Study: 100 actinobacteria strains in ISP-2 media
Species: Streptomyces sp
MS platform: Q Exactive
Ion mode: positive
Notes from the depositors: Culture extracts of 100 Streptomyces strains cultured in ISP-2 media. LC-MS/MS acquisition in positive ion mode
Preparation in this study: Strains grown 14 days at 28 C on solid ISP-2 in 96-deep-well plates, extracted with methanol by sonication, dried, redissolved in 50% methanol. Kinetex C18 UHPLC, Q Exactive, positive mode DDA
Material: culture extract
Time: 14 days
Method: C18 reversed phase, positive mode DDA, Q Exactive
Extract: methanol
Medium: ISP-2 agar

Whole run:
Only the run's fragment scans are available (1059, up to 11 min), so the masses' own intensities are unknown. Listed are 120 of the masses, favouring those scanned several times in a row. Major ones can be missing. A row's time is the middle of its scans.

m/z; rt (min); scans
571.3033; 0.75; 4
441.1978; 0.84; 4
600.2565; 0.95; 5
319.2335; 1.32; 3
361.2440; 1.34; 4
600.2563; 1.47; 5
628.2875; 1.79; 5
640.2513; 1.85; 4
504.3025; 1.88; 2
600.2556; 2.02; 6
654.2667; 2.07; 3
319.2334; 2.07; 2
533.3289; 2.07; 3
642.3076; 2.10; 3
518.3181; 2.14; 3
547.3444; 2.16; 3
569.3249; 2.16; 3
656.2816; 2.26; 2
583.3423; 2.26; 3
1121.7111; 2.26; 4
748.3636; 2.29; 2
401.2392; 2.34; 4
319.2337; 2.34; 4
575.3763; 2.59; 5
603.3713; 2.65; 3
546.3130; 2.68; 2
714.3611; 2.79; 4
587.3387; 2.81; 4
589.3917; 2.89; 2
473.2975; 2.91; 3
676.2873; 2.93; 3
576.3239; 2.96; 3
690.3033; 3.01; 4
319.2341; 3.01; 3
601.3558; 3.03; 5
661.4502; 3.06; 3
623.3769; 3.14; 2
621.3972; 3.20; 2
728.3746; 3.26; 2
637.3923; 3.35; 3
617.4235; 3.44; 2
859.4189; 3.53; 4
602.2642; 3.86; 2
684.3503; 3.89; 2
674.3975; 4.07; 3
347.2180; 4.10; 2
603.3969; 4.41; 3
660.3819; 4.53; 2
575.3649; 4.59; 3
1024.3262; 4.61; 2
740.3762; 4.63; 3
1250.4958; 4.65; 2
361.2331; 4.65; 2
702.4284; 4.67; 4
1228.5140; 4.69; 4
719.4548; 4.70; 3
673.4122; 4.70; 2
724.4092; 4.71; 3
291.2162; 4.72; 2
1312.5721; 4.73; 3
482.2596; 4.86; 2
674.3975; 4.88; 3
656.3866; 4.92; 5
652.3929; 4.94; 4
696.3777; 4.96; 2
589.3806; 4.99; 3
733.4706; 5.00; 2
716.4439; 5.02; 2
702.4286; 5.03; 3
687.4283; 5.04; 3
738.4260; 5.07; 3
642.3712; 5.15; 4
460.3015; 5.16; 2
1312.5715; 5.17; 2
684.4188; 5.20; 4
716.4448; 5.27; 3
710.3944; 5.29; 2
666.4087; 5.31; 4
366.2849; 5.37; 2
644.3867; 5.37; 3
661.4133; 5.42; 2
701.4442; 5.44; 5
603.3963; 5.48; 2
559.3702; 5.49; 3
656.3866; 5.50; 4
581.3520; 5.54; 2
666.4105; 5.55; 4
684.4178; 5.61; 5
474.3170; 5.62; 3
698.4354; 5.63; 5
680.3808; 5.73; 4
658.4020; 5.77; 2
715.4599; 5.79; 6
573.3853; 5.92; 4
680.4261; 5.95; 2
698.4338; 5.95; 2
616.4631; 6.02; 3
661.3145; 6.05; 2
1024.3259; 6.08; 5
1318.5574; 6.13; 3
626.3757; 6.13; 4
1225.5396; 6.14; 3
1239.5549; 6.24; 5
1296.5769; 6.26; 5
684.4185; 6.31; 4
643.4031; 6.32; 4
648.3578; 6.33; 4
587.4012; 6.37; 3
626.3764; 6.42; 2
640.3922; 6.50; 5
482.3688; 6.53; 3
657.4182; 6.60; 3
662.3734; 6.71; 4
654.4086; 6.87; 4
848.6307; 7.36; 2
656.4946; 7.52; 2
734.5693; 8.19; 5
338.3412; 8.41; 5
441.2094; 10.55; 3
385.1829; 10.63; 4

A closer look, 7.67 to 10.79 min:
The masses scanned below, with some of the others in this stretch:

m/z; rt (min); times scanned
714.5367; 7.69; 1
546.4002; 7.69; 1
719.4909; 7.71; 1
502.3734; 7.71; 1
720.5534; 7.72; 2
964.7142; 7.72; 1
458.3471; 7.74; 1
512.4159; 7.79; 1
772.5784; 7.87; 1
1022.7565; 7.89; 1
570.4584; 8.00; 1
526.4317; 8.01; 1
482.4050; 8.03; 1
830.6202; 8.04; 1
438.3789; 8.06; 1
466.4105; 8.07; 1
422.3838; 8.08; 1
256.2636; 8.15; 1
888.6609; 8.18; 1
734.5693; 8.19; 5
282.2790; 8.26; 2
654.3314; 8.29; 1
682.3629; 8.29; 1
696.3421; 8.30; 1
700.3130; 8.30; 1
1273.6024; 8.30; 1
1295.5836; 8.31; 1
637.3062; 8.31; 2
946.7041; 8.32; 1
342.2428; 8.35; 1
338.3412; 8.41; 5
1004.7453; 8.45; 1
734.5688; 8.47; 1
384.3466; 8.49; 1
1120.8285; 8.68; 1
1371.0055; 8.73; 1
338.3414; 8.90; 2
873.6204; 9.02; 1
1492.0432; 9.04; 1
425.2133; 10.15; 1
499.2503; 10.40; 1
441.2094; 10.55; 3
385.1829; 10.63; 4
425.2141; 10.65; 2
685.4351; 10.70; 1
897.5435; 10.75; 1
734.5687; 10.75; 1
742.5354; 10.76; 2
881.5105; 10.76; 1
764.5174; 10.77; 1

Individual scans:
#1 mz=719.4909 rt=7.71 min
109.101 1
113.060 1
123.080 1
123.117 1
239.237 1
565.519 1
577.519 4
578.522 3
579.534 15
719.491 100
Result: Ion formula probably C42H71O7S+.

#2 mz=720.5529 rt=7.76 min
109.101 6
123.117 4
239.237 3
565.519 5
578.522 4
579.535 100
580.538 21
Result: phosphatidylethanolamine; PE 34:0; C39H78NO8P; [M+H]+.
Fragment ions: 109.101: C8H13+; 123.117: C9H15+; 565.519: C36H69O4+; 579.535: C37H71O4+

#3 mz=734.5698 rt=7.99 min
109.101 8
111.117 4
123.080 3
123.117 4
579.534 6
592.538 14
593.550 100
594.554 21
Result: [M+H]+ of PE 35:0, C40H80NO8P (rule-based lipid annotation). Sum composition; the individual chains are not resolved.
Fragment ions: 109.101: C8H13+; 111.117: C8H15+; 123.117: C9H15+; 579.534: C37H71O4+; 593.550: C38H73O4+

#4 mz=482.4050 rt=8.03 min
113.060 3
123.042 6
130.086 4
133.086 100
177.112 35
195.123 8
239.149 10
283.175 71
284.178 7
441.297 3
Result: Ion C25H56NO7+, likely [M+NH4]+ of C25H52O7; structure open. Likely class: Organooxygen compounds.
Fragment ions: 195.123: C8H19O5+; 239.149: C10H23O6+; 283.175: C12H27O7+
Structure candidates for C25H52O7 [M+NH4]+, most likely first: CCCCCCCCCCCCCOCCOCCOCCOCCOCCOCCO: 24%; CCCCCCCCCCCC(C)OCCOCCOCCOCCOCCOCCO (in silico): 8%; none of these: 68%

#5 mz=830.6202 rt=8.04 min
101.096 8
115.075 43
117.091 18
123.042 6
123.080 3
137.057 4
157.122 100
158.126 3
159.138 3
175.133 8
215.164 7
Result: Ion formula probably C42H88NO14+.
Fragment ions: 101.096: C6H13O+; 115.075: C6H11O2+; 117.091: C6H13O2+; 157.122: C9H17O2+; 175.133: C9H19O3+; 215.164: C12H23O3+
Structure candidates for C42H84O14 [M+NH4]+, most likely first: C=CCOC(C)COC(C)COC(C)COC(C)COC(C)COC(C)COC(C)COC(C)COC(C)COC(C)COC(C)COC(C)COC(C)CO (in silico): 6%; C=CCOCC(C)OCC(C)OCC(C)OCC(C)OCC(C)OCC(C)OCC(C)OCC(C)OCC(C)OCC(C)OCC(C)OCC(C)OCC(C)O (in silico): 6%; none of these: 88%

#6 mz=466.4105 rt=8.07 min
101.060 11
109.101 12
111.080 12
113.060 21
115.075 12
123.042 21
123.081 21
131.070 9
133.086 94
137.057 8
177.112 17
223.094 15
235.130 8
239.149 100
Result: Ion formula probably C25H56NO6+.
Fragment ions: 101.060: C5H9O2+; 109.101: C8H13+; 111.080: C7H11O+; 113.060: C6H9O2+; 115.075: C6H11O2+; 123.081: C8H11O+; 131.070: C6H11O3+; 239.149: C10H23O6+
Structure candidates for C25H52O6 [M+NH4]+, most likely first: CCCCCCCCCCCCCCCOCCOCCOCCOCCOCCO: 22%; CCCCCCCCCCCCCC(C)OCCOCCOCCOCCOCCO (in silico): 3%; none of these: 75%

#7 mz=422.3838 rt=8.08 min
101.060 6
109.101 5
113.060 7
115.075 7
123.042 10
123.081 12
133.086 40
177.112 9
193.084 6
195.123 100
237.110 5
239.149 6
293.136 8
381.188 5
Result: Ion C23H52NO5+, likely [M+NH4]+ of C23H48O5; structure open.
Fragment ions: 101.060: C5H9O2+; 109.101: C8H13+; 113.060: C6H9O2+; 115.075: C6H11O2+; 123.081: C8H11O+; 195.123: C8H19O5+
Structure candidates for C23H48O5 [M+NH4]+, most likely first: 2-[2-[2-(2-pentadecoxyethoxy)ethoxy]ethoxy]ethanol, CCCCCCCCCCCCCCCOCCOCCOCCOCCO: 48%; none of these: 52%

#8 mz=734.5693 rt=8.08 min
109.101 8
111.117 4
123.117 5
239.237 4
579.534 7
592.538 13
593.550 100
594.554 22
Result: Lipid: PE 35:0 (C40H80NO8P, [M+H]+). Only the total of carbons and double bonds is known.
Fragment ions: 109.101: C8H13+; 111.117: C8H15+; 123.117: C9H15+; 579.534: C37H71O4+; 593.550: C38H73O4+

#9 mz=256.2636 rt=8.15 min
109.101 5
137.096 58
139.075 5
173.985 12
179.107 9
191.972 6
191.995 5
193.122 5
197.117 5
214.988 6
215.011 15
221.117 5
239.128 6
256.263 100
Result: Ion formula probably C16H34NO+. The call may need more than this one scan.

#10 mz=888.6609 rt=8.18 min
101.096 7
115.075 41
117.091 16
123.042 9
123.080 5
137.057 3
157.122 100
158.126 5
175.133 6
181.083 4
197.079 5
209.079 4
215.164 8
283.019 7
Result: Ion formula probably C45H94NO15+.
Fragment ions: 101.096: C6H13O+; 115.075: C6H11O2+; 117.091: C6H13O2+; 123.080: C8H11O+; 157.122: C9H17O2+; 175.133: C9H19O3+; 215.164: C12H23O3+

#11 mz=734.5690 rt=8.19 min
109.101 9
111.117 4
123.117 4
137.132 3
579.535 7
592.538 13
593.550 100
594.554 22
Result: Lipid: PE 35:0 (C40H80NO8P, [M+H]+).
Fragment ions: 109.101: C8H13+; 111.117: C8H15+; 123.117: C9H15+; 579.535: C37H71O4+; 593.550: C38H73O4+

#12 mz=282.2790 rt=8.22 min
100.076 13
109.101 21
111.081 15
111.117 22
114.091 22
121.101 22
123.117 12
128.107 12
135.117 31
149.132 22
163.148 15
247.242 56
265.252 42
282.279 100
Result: A weak lead: FA 18:1 amide, C18H35NO, [M+H]+.
Fragment ions: 100.076: C5H10NO+; 109.101: C8H13+; 111.081: C7H11O+; 111.117: C8H15+; 114.091: C6H12NO+; 121.101: C9H13+; 123.117: C9H15+; 128.107: C7H14NO+; 135.117: C10H15+; 149.132: C11H17+; 247.242: C18H31+; 265.252: C18H33O+; 282.279: C18H36NO+ (precursor)

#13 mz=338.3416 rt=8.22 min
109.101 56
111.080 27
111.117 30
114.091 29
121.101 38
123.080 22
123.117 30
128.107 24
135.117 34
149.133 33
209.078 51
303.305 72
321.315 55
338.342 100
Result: Level 3: C22H43NO | [M+H]+ | FA 22:1 amide or isomer.
Fragment ions: 109.101: C8H13+; 111.117: C8H15+; 114.091: C6H12NO+; 121.101: C9H13+; 123.117: C9H15+; 128.107: C7H14NO+; 135.117: C10H15+; 149.133: C11H17+; 303.305: C22H39+; 321.315: C22H41O+; 338.342: C22H44NO+ (precursor)

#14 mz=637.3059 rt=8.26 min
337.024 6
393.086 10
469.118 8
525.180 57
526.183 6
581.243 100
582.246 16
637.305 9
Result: Ion formula probably C33H51O8P2+.
Fragment ions: 337.024: C11H15O8P2+; 393.086: C15H23O8P2+; 469.118: C21H27O8P2+; 525.180: C25H35O8P2+; 581.243: C29H43O8P2+; 637.305: C33H51O8P2+ (precursor)
Structure candidates for C33H50O8P2 [M+H]+, most likely first: CC(C)(C)c1ccc(OP2(=O)OCC3(CO2)COP(=O)(Oc2ccc(C(C)(C)C)cc2C(C)(C)C)OC3)c(C(C)(C)C)c1: 47%; none of these: 53%

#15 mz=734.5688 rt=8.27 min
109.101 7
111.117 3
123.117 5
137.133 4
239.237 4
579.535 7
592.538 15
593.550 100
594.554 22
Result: phosphatidylethanolamine; PE 35:0; C40H80NO8P; [M+H]+. Only the total of carbons and double bonds is known.
Fragment ions: 109.101: C8H13+; 123.117: C9H15+; 579.535: C37H71O4+; 593.550: C38H73O4+

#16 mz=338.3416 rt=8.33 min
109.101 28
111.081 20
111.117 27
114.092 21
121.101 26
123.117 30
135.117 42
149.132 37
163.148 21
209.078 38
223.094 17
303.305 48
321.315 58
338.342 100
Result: [M+H]+ of C22H43NO. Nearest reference: FA 22:1 amide; the fit is partial.
Fragment ions: 109.101: C8H13+; 111.117: C8H15+; 114.092: C6H12NO+; 121.101: C9H13+; 123.117: C9H15+; 135.117: C10H15+; 149.132: C11H17+; 163.148: C12H19+; 303.305: C22H39+; 321.315: C22H41O+; 338.342: C22H44NO+ (precursor)

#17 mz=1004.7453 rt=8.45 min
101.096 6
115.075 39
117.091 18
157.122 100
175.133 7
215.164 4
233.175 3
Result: Small ions: 157.122 C9H17O2+, 117.091 C6H13O2+, 115.075 C6H11O2+, 101.096 C6H13O+.

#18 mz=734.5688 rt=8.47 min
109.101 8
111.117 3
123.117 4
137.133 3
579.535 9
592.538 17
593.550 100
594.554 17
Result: Level 3: PE 35:0 | C40H80NO8P | [M+H]+.
Fragment ions: 109.101: C8H13+; 123.117: C9H15+; 579.535: C37H71O4+; 593.550: C38H73O4+

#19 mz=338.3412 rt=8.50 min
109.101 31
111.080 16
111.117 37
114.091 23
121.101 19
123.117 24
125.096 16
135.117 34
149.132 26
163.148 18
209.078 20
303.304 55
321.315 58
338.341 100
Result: Level 3: C22H43NO | [M+H]+ | FA 22:1 amide or isomer.
Fragment ions: 109.101: C8H13+; 111.117: C8H15+; 114.091: C6H12NO+; 121.101: C9H13+; 123.117: C9H15+; 135.117: C10H15+; 149.132: C11H17+; 163.148: C12H19+; 303.304: C22H39+; 321.315: C22H41O+; 338.341: C22H44NO+ (precursor)

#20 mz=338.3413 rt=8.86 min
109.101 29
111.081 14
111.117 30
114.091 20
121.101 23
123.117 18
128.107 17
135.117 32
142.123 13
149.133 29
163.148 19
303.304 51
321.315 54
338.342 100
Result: FA 22:1 amide, C22H43NO, [M+H]+ (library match).
Fragment ions: 109.101: C8H13+; 111.117: C8H15+; 114.091: C6H12NO+; 121.101: C9H13+; 123.117: C9H15+; 128.107: C7H14NO+; 135.117: C10H15+; 142.123: C8H16NO+; 149.133: C11H17+; 163.148: C12H19+; 303.304: C22H39+; 321.315: C22H41O+; 338.342: C22H44NO+ (precursor)

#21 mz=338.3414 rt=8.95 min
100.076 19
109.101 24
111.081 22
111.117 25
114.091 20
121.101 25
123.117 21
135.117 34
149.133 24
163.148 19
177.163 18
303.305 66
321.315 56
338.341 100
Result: Tentative: FA 22:1 amide (C22H43NO, [M+H]+).
Fragment ions: 109.101: C8H13+; 111.117: C8H15+; 114.091: C6H12NO+; 121.101: C9H13+; 123.117: C9H15+; 135.117: C10H15+; 149.133: C11H17+; 163.148: C12H19+; 177.163: C13H21+; 303.305: C22H39+; 321.315: C22H41O+; 338.341: C22H44NO+ (precursor)

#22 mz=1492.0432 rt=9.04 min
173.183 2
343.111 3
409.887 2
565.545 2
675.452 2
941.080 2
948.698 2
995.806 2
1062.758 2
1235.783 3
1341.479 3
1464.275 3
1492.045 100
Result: Ion formula probably C75H152NaO26+. This ion alone may not settle the call.

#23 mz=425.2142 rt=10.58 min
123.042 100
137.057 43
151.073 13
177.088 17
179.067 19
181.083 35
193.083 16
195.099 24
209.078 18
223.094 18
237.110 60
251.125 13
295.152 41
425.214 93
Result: Ion C20H34NaO8+, likely [M+Na]+ of C20H34O8; structure open.
Fragment ions: 123.042: C5H8NaO2+; 137.057: C6H10NaO2+; 151.073: C7H12NaO2+; 177.088: C9H14NaO2+; 179.067: C8H12NaO3+; 181.083: C8H14NaO3+; 193.083: C9H14NaO3+; 195.099: C9H16NaO3+; 209.078: C9H14NaO4+; 223.094: C10H16NaO4+; 237.110: C11H18NaO4+; 251.125: C12H20NaO4+; 295.152: C14H24NaO5+; 425.214: C20H34NaO8+ (precursor)

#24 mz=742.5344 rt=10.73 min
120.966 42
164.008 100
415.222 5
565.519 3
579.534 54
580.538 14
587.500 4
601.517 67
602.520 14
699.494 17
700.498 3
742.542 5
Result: A weak lead: PE 34:0, C39H78NO8P, [M+Na]+.
Fragment ions: 164.008: C2H8NNaO4P+; 415.222: C19H37NaO6P+; 587.500: C36H68NaO4+; 601.517: C37H70NaO4+; 699.494: C37H73NaO8P+; 742.542: C39H78NNaO8P+ (precursor)

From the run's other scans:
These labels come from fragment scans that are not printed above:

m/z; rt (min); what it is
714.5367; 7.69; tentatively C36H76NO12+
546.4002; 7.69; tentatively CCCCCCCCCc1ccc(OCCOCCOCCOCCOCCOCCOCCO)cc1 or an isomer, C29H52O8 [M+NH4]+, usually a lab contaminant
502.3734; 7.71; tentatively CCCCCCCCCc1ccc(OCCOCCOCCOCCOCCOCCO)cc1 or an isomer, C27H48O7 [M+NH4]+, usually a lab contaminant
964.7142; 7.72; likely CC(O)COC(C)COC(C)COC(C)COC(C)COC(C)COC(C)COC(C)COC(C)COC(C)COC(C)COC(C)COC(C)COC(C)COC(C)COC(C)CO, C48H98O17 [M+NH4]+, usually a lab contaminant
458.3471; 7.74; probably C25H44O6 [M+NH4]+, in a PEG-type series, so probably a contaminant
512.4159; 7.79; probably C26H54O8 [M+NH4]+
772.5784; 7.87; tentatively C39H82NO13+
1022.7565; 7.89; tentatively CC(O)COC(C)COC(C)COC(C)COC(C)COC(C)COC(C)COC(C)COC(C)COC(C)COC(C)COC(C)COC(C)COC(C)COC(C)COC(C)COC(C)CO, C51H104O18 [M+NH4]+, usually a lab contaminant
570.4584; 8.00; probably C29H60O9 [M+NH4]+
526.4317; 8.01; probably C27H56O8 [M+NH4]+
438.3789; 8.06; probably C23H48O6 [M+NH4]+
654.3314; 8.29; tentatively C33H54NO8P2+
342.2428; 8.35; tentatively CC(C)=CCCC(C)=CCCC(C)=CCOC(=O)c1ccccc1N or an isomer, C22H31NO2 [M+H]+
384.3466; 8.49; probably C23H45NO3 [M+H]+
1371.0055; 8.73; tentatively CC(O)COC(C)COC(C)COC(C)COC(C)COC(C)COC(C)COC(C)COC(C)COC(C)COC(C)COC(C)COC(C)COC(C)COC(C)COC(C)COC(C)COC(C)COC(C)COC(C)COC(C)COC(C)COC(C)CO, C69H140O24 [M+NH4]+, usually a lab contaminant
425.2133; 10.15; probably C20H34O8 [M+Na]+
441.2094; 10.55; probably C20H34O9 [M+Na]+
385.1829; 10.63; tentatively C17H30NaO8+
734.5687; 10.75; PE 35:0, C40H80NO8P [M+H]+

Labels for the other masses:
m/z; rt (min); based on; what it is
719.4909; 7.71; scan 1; tentatively C42H71O7S+
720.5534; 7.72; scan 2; PE 34:0, C39H78NO8P [M+H]+
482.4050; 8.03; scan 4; probably C25H52O7 [M+NH4]+
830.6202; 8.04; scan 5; tentatively C42H88NO14+
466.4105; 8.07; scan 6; tentatively C25H56NO6+
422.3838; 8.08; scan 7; probably C23H48O5 [M+NH4]+
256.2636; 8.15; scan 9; tentatively C16H34NO+
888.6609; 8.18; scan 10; tentatively C45H94NO15+
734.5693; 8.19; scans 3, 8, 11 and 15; PE 35:0, C40H80NO8P [M+H]+
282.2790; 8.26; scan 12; tentatively FA 18:1 amide, C18H35NO [M+H]+, usually a lab contaminant
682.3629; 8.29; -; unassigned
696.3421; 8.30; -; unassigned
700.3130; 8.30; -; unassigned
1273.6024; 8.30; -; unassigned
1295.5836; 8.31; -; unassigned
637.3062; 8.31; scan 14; tentatively C33H51O8P2+
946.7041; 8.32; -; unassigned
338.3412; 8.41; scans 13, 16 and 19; tentatively FA 22:1 amide or an isomer, C22H43NO [M+H]+, usually a lab contaminant
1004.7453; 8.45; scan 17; unassigned
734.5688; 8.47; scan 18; PE 35:0, C40H80NO8P [M+H]+
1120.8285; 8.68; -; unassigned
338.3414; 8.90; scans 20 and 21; putatively FA 22:1 amide, C22H43NO [M+H]+, usually a lab contaminant
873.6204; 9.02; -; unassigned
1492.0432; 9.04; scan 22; tentatively C75H152NaO26+
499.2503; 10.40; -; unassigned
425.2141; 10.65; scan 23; probably C20H34O8 [M+Na]+
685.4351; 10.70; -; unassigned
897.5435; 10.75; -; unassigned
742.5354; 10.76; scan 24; tentatively PE 34:0, C39H78NO8P [M+Na]+
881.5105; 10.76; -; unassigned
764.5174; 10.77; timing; probably [M+2Na-H]+ of the molecule that gives 742.5354 (tentatively PE 34:0)

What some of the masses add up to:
- At 10.76 min, 2 masses probably come from one molecule, tentatively PE 34:0 (C39H78NO8P): 742.5354 [M+Na]+ and 764.5174 [M+2Na-H]+.